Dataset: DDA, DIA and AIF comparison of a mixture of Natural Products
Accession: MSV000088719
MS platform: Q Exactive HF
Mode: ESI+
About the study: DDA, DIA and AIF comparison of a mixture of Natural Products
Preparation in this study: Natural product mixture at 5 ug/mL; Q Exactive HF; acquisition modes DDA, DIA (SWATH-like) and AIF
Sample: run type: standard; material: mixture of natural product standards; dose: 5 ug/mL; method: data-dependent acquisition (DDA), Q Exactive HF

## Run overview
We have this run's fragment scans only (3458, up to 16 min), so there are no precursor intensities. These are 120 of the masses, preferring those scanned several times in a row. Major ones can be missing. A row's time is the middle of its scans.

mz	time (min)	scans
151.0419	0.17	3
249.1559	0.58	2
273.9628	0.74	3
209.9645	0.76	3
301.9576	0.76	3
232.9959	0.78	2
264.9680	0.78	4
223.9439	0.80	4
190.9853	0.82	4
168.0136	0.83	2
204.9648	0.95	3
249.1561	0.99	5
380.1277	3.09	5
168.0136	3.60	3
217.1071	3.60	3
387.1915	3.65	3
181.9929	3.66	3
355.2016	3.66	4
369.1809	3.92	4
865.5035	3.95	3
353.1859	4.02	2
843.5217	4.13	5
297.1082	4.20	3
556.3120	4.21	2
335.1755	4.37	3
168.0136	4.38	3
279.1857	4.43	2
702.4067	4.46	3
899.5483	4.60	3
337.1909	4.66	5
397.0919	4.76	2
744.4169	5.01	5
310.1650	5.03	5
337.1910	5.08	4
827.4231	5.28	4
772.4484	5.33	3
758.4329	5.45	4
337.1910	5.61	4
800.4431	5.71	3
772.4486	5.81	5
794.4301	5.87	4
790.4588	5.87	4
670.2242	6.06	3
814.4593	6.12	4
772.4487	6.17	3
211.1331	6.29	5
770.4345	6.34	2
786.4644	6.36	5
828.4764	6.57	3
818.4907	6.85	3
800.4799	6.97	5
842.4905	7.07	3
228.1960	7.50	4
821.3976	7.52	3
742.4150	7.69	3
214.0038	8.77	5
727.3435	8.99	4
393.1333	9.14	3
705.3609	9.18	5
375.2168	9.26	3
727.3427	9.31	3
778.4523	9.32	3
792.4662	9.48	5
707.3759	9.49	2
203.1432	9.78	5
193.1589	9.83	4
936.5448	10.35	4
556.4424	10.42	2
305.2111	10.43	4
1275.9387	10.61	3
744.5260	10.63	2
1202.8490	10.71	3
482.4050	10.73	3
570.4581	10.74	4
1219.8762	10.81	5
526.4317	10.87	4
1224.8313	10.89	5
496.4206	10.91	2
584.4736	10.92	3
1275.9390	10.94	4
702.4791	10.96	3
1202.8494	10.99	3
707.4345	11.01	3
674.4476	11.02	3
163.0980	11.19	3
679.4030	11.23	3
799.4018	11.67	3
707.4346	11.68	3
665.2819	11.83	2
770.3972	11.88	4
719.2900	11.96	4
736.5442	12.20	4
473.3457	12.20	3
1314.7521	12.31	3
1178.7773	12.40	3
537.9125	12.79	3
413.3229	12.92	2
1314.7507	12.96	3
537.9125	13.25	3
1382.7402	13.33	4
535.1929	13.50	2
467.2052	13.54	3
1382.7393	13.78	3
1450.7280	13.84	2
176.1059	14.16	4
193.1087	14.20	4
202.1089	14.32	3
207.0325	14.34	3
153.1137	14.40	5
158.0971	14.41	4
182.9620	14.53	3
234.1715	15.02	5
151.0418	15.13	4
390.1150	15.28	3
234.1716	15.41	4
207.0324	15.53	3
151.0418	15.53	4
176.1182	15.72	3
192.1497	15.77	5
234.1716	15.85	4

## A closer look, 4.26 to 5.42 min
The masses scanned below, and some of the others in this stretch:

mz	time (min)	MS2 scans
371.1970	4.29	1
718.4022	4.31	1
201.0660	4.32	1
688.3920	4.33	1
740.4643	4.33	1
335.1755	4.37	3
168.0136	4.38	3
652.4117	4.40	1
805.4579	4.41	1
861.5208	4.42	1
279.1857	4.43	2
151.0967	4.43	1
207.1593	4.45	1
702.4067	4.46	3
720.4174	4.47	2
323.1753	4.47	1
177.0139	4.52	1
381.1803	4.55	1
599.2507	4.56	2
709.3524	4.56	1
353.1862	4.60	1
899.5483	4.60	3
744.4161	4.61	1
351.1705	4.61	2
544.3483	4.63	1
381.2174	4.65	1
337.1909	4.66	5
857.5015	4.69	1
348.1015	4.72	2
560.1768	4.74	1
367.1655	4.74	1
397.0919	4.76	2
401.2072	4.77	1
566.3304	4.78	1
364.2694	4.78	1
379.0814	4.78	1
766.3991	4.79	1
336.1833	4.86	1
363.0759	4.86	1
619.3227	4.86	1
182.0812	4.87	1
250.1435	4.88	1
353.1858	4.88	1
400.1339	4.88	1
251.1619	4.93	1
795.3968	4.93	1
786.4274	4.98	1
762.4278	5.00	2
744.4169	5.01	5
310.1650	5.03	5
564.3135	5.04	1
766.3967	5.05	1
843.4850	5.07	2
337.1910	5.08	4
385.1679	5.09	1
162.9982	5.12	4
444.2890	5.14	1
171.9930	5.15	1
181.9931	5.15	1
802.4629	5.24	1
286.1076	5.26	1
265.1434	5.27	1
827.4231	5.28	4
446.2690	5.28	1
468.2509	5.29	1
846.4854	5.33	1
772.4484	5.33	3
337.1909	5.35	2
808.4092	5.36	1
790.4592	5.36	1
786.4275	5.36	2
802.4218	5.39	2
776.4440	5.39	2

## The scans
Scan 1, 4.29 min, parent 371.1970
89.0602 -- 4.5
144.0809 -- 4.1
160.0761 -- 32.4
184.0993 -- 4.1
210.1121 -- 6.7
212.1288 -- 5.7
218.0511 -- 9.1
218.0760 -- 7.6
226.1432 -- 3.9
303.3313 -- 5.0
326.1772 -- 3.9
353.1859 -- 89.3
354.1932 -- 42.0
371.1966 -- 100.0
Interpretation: Likely formula C21H26N2O4 ([M+H]+, ion C21H27N2O4+). Confidence 0.98. Class: Yohimbine alkaloids.
Annotated peaks:
- 371.1966: C21H27N2O4+ precursor
- 354.1932: C21H26N2O3+•
- 353.1859: C21H25N2O3+ (loss of H2O)
- 226.1432: C12H20NO3+
- 212.1288: C11H18NO3+
- 210.1121: C11H16NO3+
- 160.0761: C10H10NO+
- 144.0809: C10H10N+
Possible structures for C21H26N2O4 [M+H]+ (probability):
- COC(=O)C1C(O)CCC2CN3CCC4(O)C(=Nc5ccccc54)C3CC21 0.27
- COC(=O)C1C(O)CCC2CN3CCc4c(n(O)c5ccccc45)C3CC21 0.09
- Yohimbine beta-N-oxide, COC(=O)C1C(O)CCC2C[N+]3([O-])CCc4c([nH]c5ccccc45)C3CC21 0.04
- none of these 0.60

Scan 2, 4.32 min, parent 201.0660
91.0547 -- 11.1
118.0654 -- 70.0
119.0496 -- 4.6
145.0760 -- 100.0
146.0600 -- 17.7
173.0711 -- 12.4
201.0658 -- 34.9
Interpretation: Composition C11H9N2O2+; not identified further. Confidence 1.00.
Annotated peaks:
- 201.0658: C11H9N2O2+ precursor
- 173.0711: C10H9N2O+ (loss of CO)
- 146.0600: C9H8NO+ (loss of C2HNO)
- 145.0760: C9H9N2+ (loss of C2O2)
- 119.0496: C8H7O+ (loss of C3H2N2O)
- 118.0654: C8H8N+ (loss of C3HNO2)
- 91.0547: C7H7+

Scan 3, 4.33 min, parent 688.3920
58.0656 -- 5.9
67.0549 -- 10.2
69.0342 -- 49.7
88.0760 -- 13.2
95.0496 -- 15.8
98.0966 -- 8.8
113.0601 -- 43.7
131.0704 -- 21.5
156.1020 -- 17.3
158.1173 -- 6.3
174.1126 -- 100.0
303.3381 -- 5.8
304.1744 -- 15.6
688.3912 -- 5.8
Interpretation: Likely formula C34H57NO13 ([M+H]+, ion C34H58NO13+). Confidence 0.74. Class: Organooxygen compounds.
Annotated peaks:
- 688.3912: C34H58NO13+ precursor
- 174.1126: C8H16NO3+
- 158.1173: C8H16NO2+
- 156.1020: C8H14NO2+
- 131.0704: C6H11O3+
- 113.0601: C6H9O2+
- 98.0966: C6H12N+
- 95.0496: C6H7O+
- 88.0760: C4H10NO+
- 69.0342: C4H5O+
- 67.0549: C5H7+
- 58.0656: C3H8N+

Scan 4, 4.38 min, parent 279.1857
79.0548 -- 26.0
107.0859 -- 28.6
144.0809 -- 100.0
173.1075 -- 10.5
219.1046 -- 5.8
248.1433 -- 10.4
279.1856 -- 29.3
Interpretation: Likely formula C19H22N2 ([M+H]+, ion C19H23N2+). Confidence 0.91.
Annotated peaks:
- 279.1856: C19H23N2+ precursor
- 248.1433: C18H18N+ (loss of CH5N)
- 173.1075: C11H13N2+
- 144.0809: C10H10N+
- 107.0859: C8H11+
- 79.0548: C6H7+
Possible structures for C19H22N2 [M+H]+ (probability):
- CCC1=CC2CC3c4[nH]c5ccccc5c4CCN(C2)C13 0.33
- CCC12C=CC3C(C1)c1[nH]c4ccccc4c1CCN3C2 0.06
- CC1=CCC2C(C1)CN1CCc3c([nH]c4ccccc34)C21 0.05
- CCC1=CC2CCC1N1CCc3c([nH]c4ccccc34)C21 (in silico) 0.03
- none of these 0.53

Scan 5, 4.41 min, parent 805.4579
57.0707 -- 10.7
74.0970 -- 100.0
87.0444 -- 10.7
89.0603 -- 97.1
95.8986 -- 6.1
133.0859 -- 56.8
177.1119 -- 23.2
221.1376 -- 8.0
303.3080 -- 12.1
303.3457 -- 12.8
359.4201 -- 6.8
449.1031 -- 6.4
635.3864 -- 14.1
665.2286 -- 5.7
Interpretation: By mass alone: 133.0859 C6H13O3+, 89.0603 C4H9O2+, 87.0444 C4H7O2+, 74.0970 C4H12N+. Commonly read as 133.0859 (polyethylene glycol unit), 89.0603 (polyethylene glycol unit), though other structures fit.

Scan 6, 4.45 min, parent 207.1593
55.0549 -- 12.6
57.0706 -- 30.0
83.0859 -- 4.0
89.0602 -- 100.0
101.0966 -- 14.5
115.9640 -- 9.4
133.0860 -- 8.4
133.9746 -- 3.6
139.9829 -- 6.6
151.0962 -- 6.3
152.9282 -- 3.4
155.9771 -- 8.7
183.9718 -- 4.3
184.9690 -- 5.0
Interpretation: Likely Triethylene glycol monobutyl ether, CCCCOCCOCCOCCO (C10H22O4, [M+H]+). Confidence 0.90. Class: Organooxygen compounds.
Annotated peaks:
- 151.0962: C6H15O4+ (*OCCOCCOCCO)
- 133.0860: C6H13O3+ (*CCOCCOCCO)
- 101.0966: C6H13O+ (*CCOCCCC)
- 89.0602: C4H9O2+ (*CCOCCO)
- 83.0859: C6H11+
- 57.0706: C4H9+ (*CCCC)
- 55.0549: C4H7+
Possible structures for C10H22O4 [M+H]+ (probability):
- Triethylene glycol monobutyl ether, CCCCOCCOCCOCCO 0.90
- none of these 0.10

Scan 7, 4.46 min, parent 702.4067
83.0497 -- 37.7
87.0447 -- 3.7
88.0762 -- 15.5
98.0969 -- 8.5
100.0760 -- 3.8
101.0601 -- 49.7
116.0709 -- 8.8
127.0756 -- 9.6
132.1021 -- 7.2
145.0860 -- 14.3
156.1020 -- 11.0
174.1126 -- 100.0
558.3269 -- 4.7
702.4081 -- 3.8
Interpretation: Likely formula C35H59NO13 ([M+H]+, ion C35H60NO13+). Confidence 1.00. Class: Organooxygen compounds.
Annotated peaks:
- 702.4081: C35H60NO13+ precursor
- 558.3269: C28H48NO10+
- 174.1126: C8H16NO3+
- 156.1020: C8H14NO2+
- 145.0860: C7H13O3+
- 132.1021: C6H14NO2+
- 127.0756: C7H11O2+
- 116.0709: C5H10NO2+
- 101.0601: C5H9O2+
- 98.0969: C6H12N+
- 88.0762: C4H10NO+
- 83.0497: C5H7O+
Possible structures for C35H59NO13 [M+H]+ (probability):
- Turimycin, COC1C(O)CC(=O)OC(C)CC=CC=CC(O)C(C)CC(CC=O)C1OC1OC(C)C(OC2CC(C)(O)C(O)C(C)O2)C(N(C)C)C1O 0.52
- none of these 0.48

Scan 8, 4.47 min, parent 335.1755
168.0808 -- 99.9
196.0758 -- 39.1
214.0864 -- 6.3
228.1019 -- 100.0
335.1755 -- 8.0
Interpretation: Likely formula C21H22N2O2 ([M+H]+, ion C21H23N2O2+). Confidence 0.86.
Annotated peaks:
- 335.1755: C21H23N2O2+ precursor
- 228.1019: C14H14NO2+
- 214.0864: C13H12NO2+
- 196.0758: C13H10NO+
- 168.0808: C12H10N+
Possible structures (probability):
- C=C(C(=O)OC)c1[nH]c2ccccc2c1CC[n+]1cccc(CC)c1 as [M]+ 0.06
- Lochnericine, CCC12CC(C(=O)OC)=C3Nc4ccccc4C34CCN(CC3OC31)C42 as [M+H-H2O]+ 0.05
- C=CC12C=CCN3CCC4(C(=C(C(=O)OC)C1)Nc1ccccc14)C32 as [M+H]+ 0.04
- none of these 0.85

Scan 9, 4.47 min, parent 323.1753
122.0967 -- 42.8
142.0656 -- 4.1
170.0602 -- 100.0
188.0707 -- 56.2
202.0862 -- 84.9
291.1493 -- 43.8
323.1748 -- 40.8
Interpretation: Likely formula C20H22N2O2 ([M+H]+, ion C20H23N2O2+). Confidence 0.99.
Annotated peaks:
- 323.1748: C20H23N2O2+ precursor
- 291.1493: C19H19N2O+ (loss of CH4O)
- 202.0862: C12H12NO2+
- 188.0707: C11H10NO2+
- 170.0602: C11H8NO+
- 142.0656: C10H8N+
- 122.0967: C8H12N+
Possible structures for C20H22N2O2 [M+H]+ (probability):
- Akuammicine, CC=C1CN2CCC34C(=C(C(=O)OC)C1CC23)Nc1ccccc14 0.38
- none of these 0.62

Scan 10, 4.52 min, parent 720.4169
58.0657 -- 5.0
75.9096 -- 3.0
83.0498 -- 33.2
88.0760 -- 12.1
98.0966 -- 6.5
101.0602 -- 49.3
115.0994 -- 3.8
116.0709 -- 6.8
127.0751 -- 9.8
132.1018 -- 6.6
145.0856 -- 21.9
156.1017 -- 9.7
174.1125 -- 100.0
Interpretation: Composition C35H62NO14+; not identified further. Confidence 0.99.
Annotated peaks:
- 174.1125: C8H16NO3+
- 156.1017: C8H14NO2+
- 145.0856: C7H13O3+
- 132.1018: C6H14NO2+
- 127.0751: C7H11O2+
- 116.0709: C5H10NO2+
- 101.0602: C5H9O2+
- 98.0966: C6H12N+
- 88.0760: C4H10NO+
- 83.0498: C5H7O+
- 58.0657: C3H8N+

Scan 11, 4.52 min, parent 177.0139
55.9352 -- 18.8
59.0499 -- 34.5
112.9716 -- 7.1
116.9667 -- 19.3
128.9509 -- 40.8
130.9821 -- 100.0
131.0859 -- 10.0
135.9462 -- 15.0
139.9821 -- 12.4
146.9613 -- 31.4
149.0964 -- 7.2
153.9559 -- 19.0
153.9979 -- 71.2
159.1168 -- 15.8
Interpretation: Likely inorganic or metal-containing ion. Confidence 0.80.

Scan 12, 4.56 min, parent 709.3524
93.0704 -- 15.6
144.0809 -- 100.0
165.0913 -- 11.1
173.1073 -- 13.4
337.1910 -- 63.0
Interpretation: By mass alone: 173.1073 C11H13N2+, 144.0809 C10H10N+, 93.0704 C7H9+.

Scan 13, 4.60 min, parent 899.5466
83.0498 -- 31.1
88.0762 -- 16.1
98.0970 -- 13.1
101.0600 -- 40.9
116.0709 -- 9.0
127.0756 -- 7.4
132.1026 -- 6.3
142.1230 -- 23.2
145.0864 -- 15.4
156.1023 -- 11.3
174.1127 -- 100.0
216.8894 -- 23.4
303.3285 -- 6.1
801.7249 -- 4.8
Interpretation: Likely formula C46H78N2O15 ([M+H]+, ion C46H79N2O15+). Confidence 0.93. Class: Organooxygen compounds.
Annotated peaks:
- 174.1127: C8H16NO3+
- 156.1023: C8H14NO2+
- 145.0864: C7H13O3+
- 142.1230: C8H16NO+
- 132.1026: C6H14NO2+
- 127.0756: C7H11O2+
- 116.0709: C5H10NO2+
- 101.0600: C5H9O2+
- 98.0970: C6H12N+
- 88.0762: C4H10NO+
- 83.0498: C5H7O+
Possible structures for C46H78N2O15 [M+H]+ (probability):
- Spiramycin III, CCC(=O)OC1CC(=O)OC(C)CC=CC=CC(OC2CCC(N(C)C)C(C)O2)C(C)CC(CC=O)C(OC2OC(C)C(OC3CC(C)(O)C(O)C(C)O3)C(N(C)C)C2O)C1OC 0.48
- CCC(=O)OC1CC(=O)OC(C)CC=CC=CC(OC2CCC(N(C)C)C(C)O2)C(C)CC(OC=O)C(OC2OC(C)C(OC3CC(C)(O)C(O)C(C)O3)C(N(C)C)C2O)C1CC 0.03
- CCC(=O)OC1C(OC2C(CC=O)CC(C)C(OC3CCC(N(C)C)C(C)O3)C=CC=CCC(C)OC(=O)CC(O)C2OC)OC(C)C(OC2CC(C)(O)C(O)C(C)O2)C1N(C)C 0.03
- COC1C(OC(C)=O)CC(=O)OC(C)CC=CC=CC(OC2CCC(N(C)C)C(C)O2)C(C)CC(CC=O)C1OC1OC(C)C(OC2CC(C)(OC)C(O)C(C)O2)C(N(C)C)C1O (in silico) 0.03
- none of these 0.43

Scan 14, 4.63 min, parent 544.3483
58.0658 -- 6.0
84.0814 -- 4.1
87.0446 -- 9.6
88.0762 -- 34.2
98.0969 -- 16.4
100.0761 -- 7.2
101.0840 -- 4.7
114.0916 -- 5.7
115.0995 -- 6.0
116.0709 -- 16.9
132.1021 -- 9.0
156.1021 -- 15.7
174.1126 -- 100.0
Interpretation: Composition C28H50NO9+; not identified further. Confidence 0.98. Class: Organooxygen compounds.
Annotated peaks:
- 174.1126: C8H16NO3+
- 156.1021: C8H14NO2+
- 132.1021: C6H14NO2+
- 116.0709: C5H10NO2+
- 114.0916: C6H12NO+
- 100.0761: C5H10NO+
- 98.0969: C6H12N+
- 88.0762: C4H10NO+
- 87.0446: C4H7O2+
- 84.0814: C5H10N+
- 58.0658: C3H8N+

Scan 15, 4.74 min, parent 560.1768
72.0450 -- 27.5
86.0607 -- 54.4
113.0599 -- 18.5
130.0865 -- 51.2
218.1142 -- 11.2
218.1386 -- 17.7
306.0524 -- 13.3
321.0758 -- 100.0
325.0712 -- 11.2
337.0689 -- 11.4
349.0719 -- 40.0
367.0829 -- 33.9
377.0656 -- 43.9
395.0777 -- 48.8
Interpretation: [M+H]+ of C27H29NO12; a weak lead is COc1cccc2c1C(=O)c1c(O)c3c(c(O)c1C2=O)CC(O)(C(=O)C(O)O)CC3OC1CC(N)C(O)C(C)O1 or something close to it. Confidence 0.52. Class: Anthracyclines.
Annotated peaks:
- 395.0777: C21H15O8+
- 367.0829: C20H15O7+
- 349.0719: C20H13O6+
- 325.0712: C18H13O6+
- 321.0758: C19H13O5+
- 306.0524: C18H10O5+•
- 218.1386: C10H20NO4+
- 130.0865: C6H12NO2+
- 113.0599: C6H9O2+
- 86.0607: C4H8NO+
- 72.0450: C3H6NO+
Possible structures for C27H29NO12 [M+H]+ (probability):
- COc1cccc2c1C(=O)c1c(O)c3c(c(O)c1C2=O)CC(O)(C(=O)C(O)O)CC3OC1CC(N)C(O)C(C)O1 0.23
- COc1cccc2c1C(=O)c1c(O)c3c(c(O)c1C2=O)CC(O)(C(=O)CO)CC3(O)OC1CC(N)C(O)C(C)O1 0.04
- none of these 0.73

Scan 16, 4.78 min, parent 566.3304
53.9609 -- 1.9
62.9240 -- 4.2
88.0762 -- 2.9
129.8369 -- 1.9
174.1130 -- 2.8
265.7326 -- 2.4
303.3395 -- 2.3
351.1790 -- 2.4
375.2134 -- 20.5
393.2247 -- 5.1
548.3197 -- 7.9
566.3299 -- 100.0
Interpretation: Likely formula C28H49NO9 ([M+Na]+, ion C28H49NNaO9+).

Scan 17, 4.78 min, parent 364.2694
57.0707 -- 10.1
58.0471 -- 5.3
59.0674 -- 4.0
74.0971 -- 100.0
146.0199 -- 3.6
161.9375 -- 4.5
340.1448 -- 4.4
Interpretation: Ion formula probably C18H38NO6+. Confidence 0.71.
Annotated peaks:
- 74.0971: C4H12N+
- 57.0707: C4H9+

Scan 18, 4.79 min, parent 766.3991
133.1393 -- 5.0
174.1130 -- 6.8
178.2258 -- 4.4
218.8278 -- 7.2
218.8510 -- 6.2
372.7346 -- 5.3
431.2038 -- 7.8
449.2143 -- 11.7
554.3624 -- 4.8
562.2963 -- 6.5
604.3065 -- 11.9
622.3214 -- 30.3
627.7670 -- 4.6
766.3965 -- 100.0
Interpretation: Likely formula C37H61NO14 ([M+Na]+, ion C37H61NNaO14+). Confidence 0.71.
Annotated peaks:
- 766.3965: C37H61NNaO14+ precursor
- 449.2143: C22H34NaO8+
- 431.2038: C22H32NaO7+
- 174.1130: C8H16NO3+

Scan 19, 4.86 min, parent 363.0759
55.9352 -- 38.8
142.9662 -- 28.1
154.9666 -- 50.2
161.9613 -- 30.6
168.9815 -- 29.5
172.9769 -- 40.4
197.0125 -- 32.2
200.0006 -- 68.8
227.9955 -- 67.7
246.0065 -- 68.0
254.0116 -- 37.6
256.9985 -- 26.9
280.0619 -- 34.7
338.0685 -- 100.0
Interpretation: Reads as iron adduct ion (FeC16H21NO5+). Confidence 0.79.

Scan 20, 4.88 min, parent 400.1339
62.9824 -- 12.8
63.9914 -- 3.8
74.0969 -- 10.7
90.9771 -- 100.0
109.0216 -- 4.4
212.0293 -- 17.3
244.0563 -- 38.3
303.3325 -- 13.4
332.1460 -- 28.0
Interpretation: By mass alone: 74.0969 C4H12N+. Tentative formulas, best first: C18H27NO5PS+, score 0.36.

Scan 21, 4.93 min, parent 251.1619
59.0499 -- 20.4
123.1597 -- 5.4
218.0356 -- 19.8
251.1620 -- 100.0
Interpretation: Ion formula probably C13H24NaO3+.

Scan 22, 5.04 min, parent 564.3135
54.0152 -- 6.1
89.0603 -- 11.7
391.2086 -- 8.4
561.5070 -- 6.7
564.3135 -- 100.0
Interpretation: Likely formula C28H47NO9 ([M+Na]+, ion C28H47NNaO9+). Confidence 0.89. Class: Organooxygen compounds. This ion alone may not settle the call.
Annotated peaks:
- 564.3135: C28H47NNaO9+ precursor
- 391.2086: C20H32NaO6+
- 89.0603: C4H9O2+

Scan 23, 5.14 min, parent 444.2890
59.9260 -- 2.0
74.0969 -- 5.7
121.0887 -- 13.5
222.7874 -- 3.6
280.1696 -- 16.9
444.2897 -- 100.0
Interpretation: By mass alone: 74.0969 C4H12N+. Tentative formulas, best first: C30H38NO2+, score 0.31.

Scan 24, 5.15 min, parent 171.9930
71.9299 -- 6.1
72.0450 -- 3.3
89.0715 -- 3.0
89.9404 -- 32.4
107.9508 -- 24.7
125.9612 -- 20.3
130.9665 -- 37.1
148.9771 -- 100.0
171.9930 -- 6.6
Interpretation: Likely inorganic or metal-containing ion. Confidence 0.80.

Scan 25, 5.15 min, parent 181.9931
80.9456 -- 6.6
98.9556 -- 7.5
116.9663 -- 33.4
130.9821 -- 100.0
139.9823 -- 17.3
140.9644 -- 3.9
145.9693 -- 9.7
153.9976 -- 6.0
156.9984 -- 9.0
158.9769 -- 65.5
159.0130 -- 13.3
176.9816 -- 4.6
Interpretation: Likely inorganic or metal-containing ion. Confidence 0.80.

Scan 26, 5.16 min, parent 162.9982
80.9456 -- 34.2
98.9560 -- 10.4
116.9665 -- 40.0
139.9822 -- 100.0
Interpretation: Likely inorganic or metal-containing ion. Confidence 0.80.

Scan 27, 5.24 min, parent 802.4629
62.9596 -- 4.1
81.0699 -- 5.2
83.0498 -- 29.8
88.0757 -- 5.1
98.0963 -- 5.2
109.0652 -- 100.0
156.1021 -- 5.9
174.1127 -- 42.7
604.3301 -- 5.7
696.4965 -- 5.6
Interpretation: [M+H]+ of C40H67NO15; a weak lead is COC1C(OC(C)=O)CC(=O)OC(C)CC=CC(O)C(C)CC(CC=O)C1OC1OC(C)C(OC2CC(C)(O)C(OC(=O)CC(C)C)C(C)O2)C(N(C)C)C1O or something close to it. Confidence 0.53. Class: Carboxylic acids and derivatives.
Annotated peaks:
- 174.1127: C8H16NO3+
- 156.1021: C8H14NO2+
- 109.0652: C7H9O+
- 98.0963: C6H12N+
- 88.0757: C4H10NO+
- 83.0498: C5H7O+
- 81.0699: C6H9+
Possible structures for C40H67NO15 [M+H]+ (probability):
- COC1C(OC(C)=O)CC(=O)OC(C)CC=CC(O)C(C)CC(CC=O)C1OC1OC(C)C(OC2CC(C)(O)C(OC(=O)CC(C)C)C(C)O2)C(N(C)C)C1O 0.14
- CCC(=O)OC1CC(=O)OC(C)CC=CC=CC(O)C(C)CC(CCO)C(OC2OC(C)C(OC3CC(C)(O)C(OC(C)=O)C(C)O3)C(N(C)C)C2O)C1OC (in silico) 0.11
- none of these 0.75

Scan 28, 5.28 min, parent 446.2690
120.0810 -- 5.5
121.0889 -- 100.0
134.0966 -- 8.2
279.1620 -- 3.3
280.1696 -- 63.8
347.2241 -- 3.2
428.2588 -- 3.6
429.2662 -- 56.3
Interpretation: [M+H]+ of C29H35NO3; a weak lead is CN(C)c1ccc(C2CC3(C)C(CCC3(O)C#CCO)C3CCC4=CC(=O)CCC4=C23)cc1 or something close to it. Confidence 0.50.
Annotated peaks:
- 429.2662: C29H35NO2+•
- 280.1696: C19H22NO+
- 134.0966: C9H12N+
- 121.0889: C8H11N+•
- 120.0810: C8H10N+
Possible structures for C29H35NO3 [M+H]+ (probability):
- CN(C)c1ccc(C2CC3(C)C(CCC3(O)C#CCO)C3CCC4=CC(=O)CCC4=C23)cc1 0.16
- CC#CC1(O)CCC2C3CCC4=CC(=O)CCC4=C3C(c3ccc([N+](C)(C)[O-])cc3)CC21C 0.13
- CC#CC1(O)CCC2C3CCC4=CC(=O)CCC4=C3C(c3ccc(N(C)C)cc3)OCC21C 0.05
- CC#CC1(O)OCCC2C3CCC4=CC(=O)CCC4=C3C(c3ccc(N(C)C)cc3)CC21C 0.03
- CN(C)c1ccc(C2CC3(C)C(CCC34CCC(=O)O4)C3CCC4=CC(=O)CCC4=C23)cc1 0.03
- none of these 0.60

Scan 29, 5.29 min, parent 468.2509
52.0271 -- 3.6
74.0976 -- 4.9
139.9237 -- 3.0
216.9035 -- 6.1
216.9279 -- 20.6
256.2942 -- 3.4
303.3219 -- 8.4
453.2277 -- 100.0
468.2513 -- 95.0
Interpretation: Elutes with scan 28, and together they fit one molecule, C29H35NO3, as [M+H]+ there and [M+Na]+ here. So this ion is probably C29H35NNaO3+.
Annotated peaks:
- 468.2513: C29H35NNaO3+ precursor
- 453.2277: C28H32NNaO3+•

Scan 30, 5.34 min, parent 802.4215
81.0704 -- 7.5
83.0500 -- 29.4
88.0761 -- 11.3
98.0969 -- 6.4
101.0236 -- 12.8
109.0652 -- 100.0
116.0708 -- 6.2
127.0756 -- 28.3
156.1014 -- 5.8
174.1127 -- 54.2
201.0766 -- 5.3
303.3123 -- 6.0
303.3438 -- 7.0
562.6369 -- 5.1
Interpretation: Likely formula C39H63NO16 ([M+H]+, ion C39H64NO16+). Confidence 0.98. Class: Carboxylic acids and derivatives.
Annotated peaks:
- 201.0766: C9H13O5+
- 174.1127: C8H16NO3+
- 156.1014: C8H14NO2+
- 127.0756: C7H11O2+
- 116.0708: C5H10NO2+
- 109.0652: C7H9O+
- 101.0236: C4H5O3+
- 98.0969: C6H12N+
- 88.0761: C4H10NO+
- 83.0500: C5H7O+
- 81.0704: C6H9+
Possible structures for C39H63NO16 [M+H]+ (probability):
- COC1C(O)CC(=O)OC(C)CC=CC=CC(O)C(C)CC(CC=O)C1OC1OC(C)C(OC2CC(C)(O)C(OC(=O)CCC(=O)O)C(C)O2)C(N(C)C)C1O (in silico) 0.17
- Maridomycin VI, COC1C(OC(C)=O)CC(=O)OC(C)CC2OC2C=CC(O)C(C)CC(CC=O)C1OC1OC(C)C(OC2CC(C)(O)C(OC(C)=O)C(C)O2)C(N(C)C)C1O 0.06
- COC1C(OC(C)=O)CC(=O)OC(C)CC(O)C=CCC(=O)C(C)CC(CC=O)C1OC1OC(C)C(OC2CC(C)(O)C(OC(C)=O)C(C)O2)C(N(C)C)C1O 0.04
- none of these 0.73

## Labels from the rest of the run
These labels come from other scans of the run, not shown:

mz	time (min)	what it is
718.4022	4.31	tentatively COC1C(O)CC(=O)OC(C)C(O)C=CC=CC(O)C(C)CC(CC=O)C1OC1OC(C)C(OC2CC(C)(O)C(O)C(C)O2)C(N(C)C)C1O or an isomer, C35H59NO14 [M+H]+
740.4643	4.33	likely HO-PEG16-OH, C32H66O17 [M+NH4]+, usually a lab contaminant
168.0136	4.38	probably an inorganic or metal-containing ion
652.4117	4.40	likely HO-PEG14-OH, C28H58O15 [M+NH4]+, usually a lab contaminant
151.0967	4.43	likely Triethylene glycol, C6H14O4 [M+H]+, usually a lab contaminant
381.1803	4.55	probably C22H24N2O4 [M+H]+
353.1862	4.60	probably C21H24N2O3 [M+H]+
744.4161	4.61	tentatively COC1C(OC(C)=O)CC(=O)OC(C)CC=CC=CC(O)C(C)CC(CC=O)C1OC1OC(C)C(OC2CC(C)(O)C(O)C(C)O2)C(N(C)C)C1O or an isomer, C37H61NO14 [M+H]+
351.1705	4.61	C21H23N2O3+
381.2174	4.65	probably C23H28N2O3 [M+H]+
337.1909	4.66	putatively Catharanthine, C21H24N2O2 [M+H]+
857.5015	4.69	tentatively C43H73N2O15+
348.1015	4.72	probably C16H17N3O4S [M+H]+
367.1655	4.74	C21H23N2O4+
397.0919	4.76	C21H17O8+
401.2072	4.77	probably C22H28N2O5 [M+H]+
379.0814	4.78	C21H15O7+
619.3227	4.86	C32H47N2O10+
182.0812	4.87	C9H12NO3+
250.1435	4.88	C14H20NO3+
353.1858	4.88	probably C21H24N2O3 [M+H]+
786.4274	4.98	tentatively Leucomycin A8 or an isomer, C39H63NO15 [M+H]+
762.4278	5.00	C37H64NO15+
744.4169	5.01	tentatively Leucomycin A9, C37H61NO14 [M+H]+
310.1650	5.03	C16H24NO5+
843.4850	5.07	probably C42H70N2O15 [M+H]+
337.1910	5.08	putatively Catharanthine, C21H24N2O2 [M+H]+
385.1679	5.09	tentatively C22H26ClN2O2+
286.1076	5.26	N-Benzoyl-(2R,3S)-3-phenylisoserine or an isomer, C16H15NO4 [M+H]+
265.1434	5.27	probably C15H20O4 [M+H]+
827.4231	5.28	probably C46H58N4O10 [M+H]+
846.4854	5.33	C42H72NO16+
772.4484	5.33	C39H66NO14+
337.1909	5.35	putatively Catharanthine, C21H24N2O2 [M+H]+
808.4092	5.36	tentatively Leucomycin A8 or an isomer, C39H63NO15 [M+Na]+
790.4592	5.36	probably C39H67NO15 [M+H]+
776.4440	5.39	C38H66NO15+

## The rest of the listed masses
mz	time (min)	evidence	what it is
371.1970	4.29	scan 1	probably C21H26N2O4 [M+H]+
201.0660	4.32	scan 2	C11H9N2O2+
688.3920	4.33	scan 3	probably C34H57NO13 [M+H]+
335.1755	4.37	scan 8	probably C21H22N2O2 [M+H]+
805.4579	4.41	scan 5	unknown
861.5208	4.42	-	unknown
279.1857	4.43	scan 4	probably C19H22N2 [M+H]+
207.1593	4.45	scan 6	likely Triethylene glycol monobutyl ether, C10H22O4 [M+H]+, usually a lab contaminant
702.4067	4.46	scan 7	probably C35H59NO13 [M+H]+
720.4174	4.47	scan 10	C35H62NO14+
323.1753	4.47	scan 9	probably C20H22N2O2 [M+H]+
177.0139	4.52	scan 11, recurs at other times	probably an inorganic or metal-containing ion (perhaps background, or a peak's tail)
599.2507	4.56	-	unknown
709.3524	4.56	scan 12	unknown
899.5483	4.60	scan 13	probably C46H78N2O15 [M+H]+
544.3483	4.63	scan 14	C28H50NO9+
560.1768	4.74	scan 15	tentatively COc1cccc2c1C(=O)c1c(O)c3c(c(O)c1C2=O)CC(O)(C(=O)C(O)O)CC3OC1CC(N)C(O)C(C)O1 or an isomer, C27H29NO12 [M+H]+
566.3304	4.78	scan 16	probably C28H49NO9 [M+Na]+
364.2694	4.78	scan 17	tentatively C18H38NO6+
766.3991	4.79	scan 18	probably C37H61NO14 [M+Na]+
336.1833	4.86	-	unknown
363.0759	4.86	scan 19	probably an iron adduct ion
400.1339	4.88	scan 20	unknown
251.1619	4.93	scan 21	tentatively C13H24NaO3+
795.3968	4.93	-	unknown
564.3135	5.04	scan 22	probably C28H47NO9 [M+Na]+
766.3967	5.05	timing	probably [M+Na]+ of the molecule that gives 744.4169 (tentatively Leucomycin A9)
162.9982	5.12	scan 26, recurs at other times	probably an inorganic or metal-containing ion (perhaps background, or a peak's tail)
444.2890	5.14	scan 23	unknown
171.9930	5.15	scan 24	probably an inorganic or metal-containing ion
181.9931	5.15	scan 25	probably an inorganic or metal-containing ion
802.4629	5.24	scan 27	tentatively COC1C(OC(C)=O)CC(=O)OC(C)CC=CC(O)C(C)CC(CC=O)C1OC1OC(C)C(OC2CC(C)(O)C(OC(=O)CC(C)C)C(C)O2)C(N(C)C)C1O or an isomer, C40H67NO15 [M+H]+
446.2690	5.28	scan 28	tentatively CN(C)c1ccc(C2CC3(C)C(CCC3(O)C#CCO)C3CCC4=CC(=O)CCC4=C23)cc1 or an isomer, C29H35NO3 [M+H]+
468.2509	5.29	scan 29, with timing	probably [M+Na]+ of the molecule that gives 446.2690 (C29H35NO3)
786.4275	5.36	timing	probably [M+H]+ of the molecule that gives 808.4092 (tentatively Leucomycin A8 or an isomer)
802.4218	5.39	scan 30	probably C39H63NO16 [M+H]+

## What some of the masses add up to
- At 5.01 min, 2 masses probably come from one molecule, tentatively Leucomycin A9 (C37H61NO14): 744.4169 [M+H]+ and 766.3967 [M+Na]+.
- At 5.28 min, 2 masses probably come from one molecule, tentatively CN(C)c1ccc(C2CC3(C)C(CCC3(O)C#CCO)C3CCC4=CC(=O)CCC4=C23)cc1 or an isomer (C29H35NO3): 446.2690 [M+H]+ and 468.2509 [M+Na]+.
- At 5.36 min, 2 masses probably come from one molecule, tentatively Leucomycin A8 or an isomer (C39H63NO15): 808.4092 [M+Na]+ and 786.4275 [M+H]+.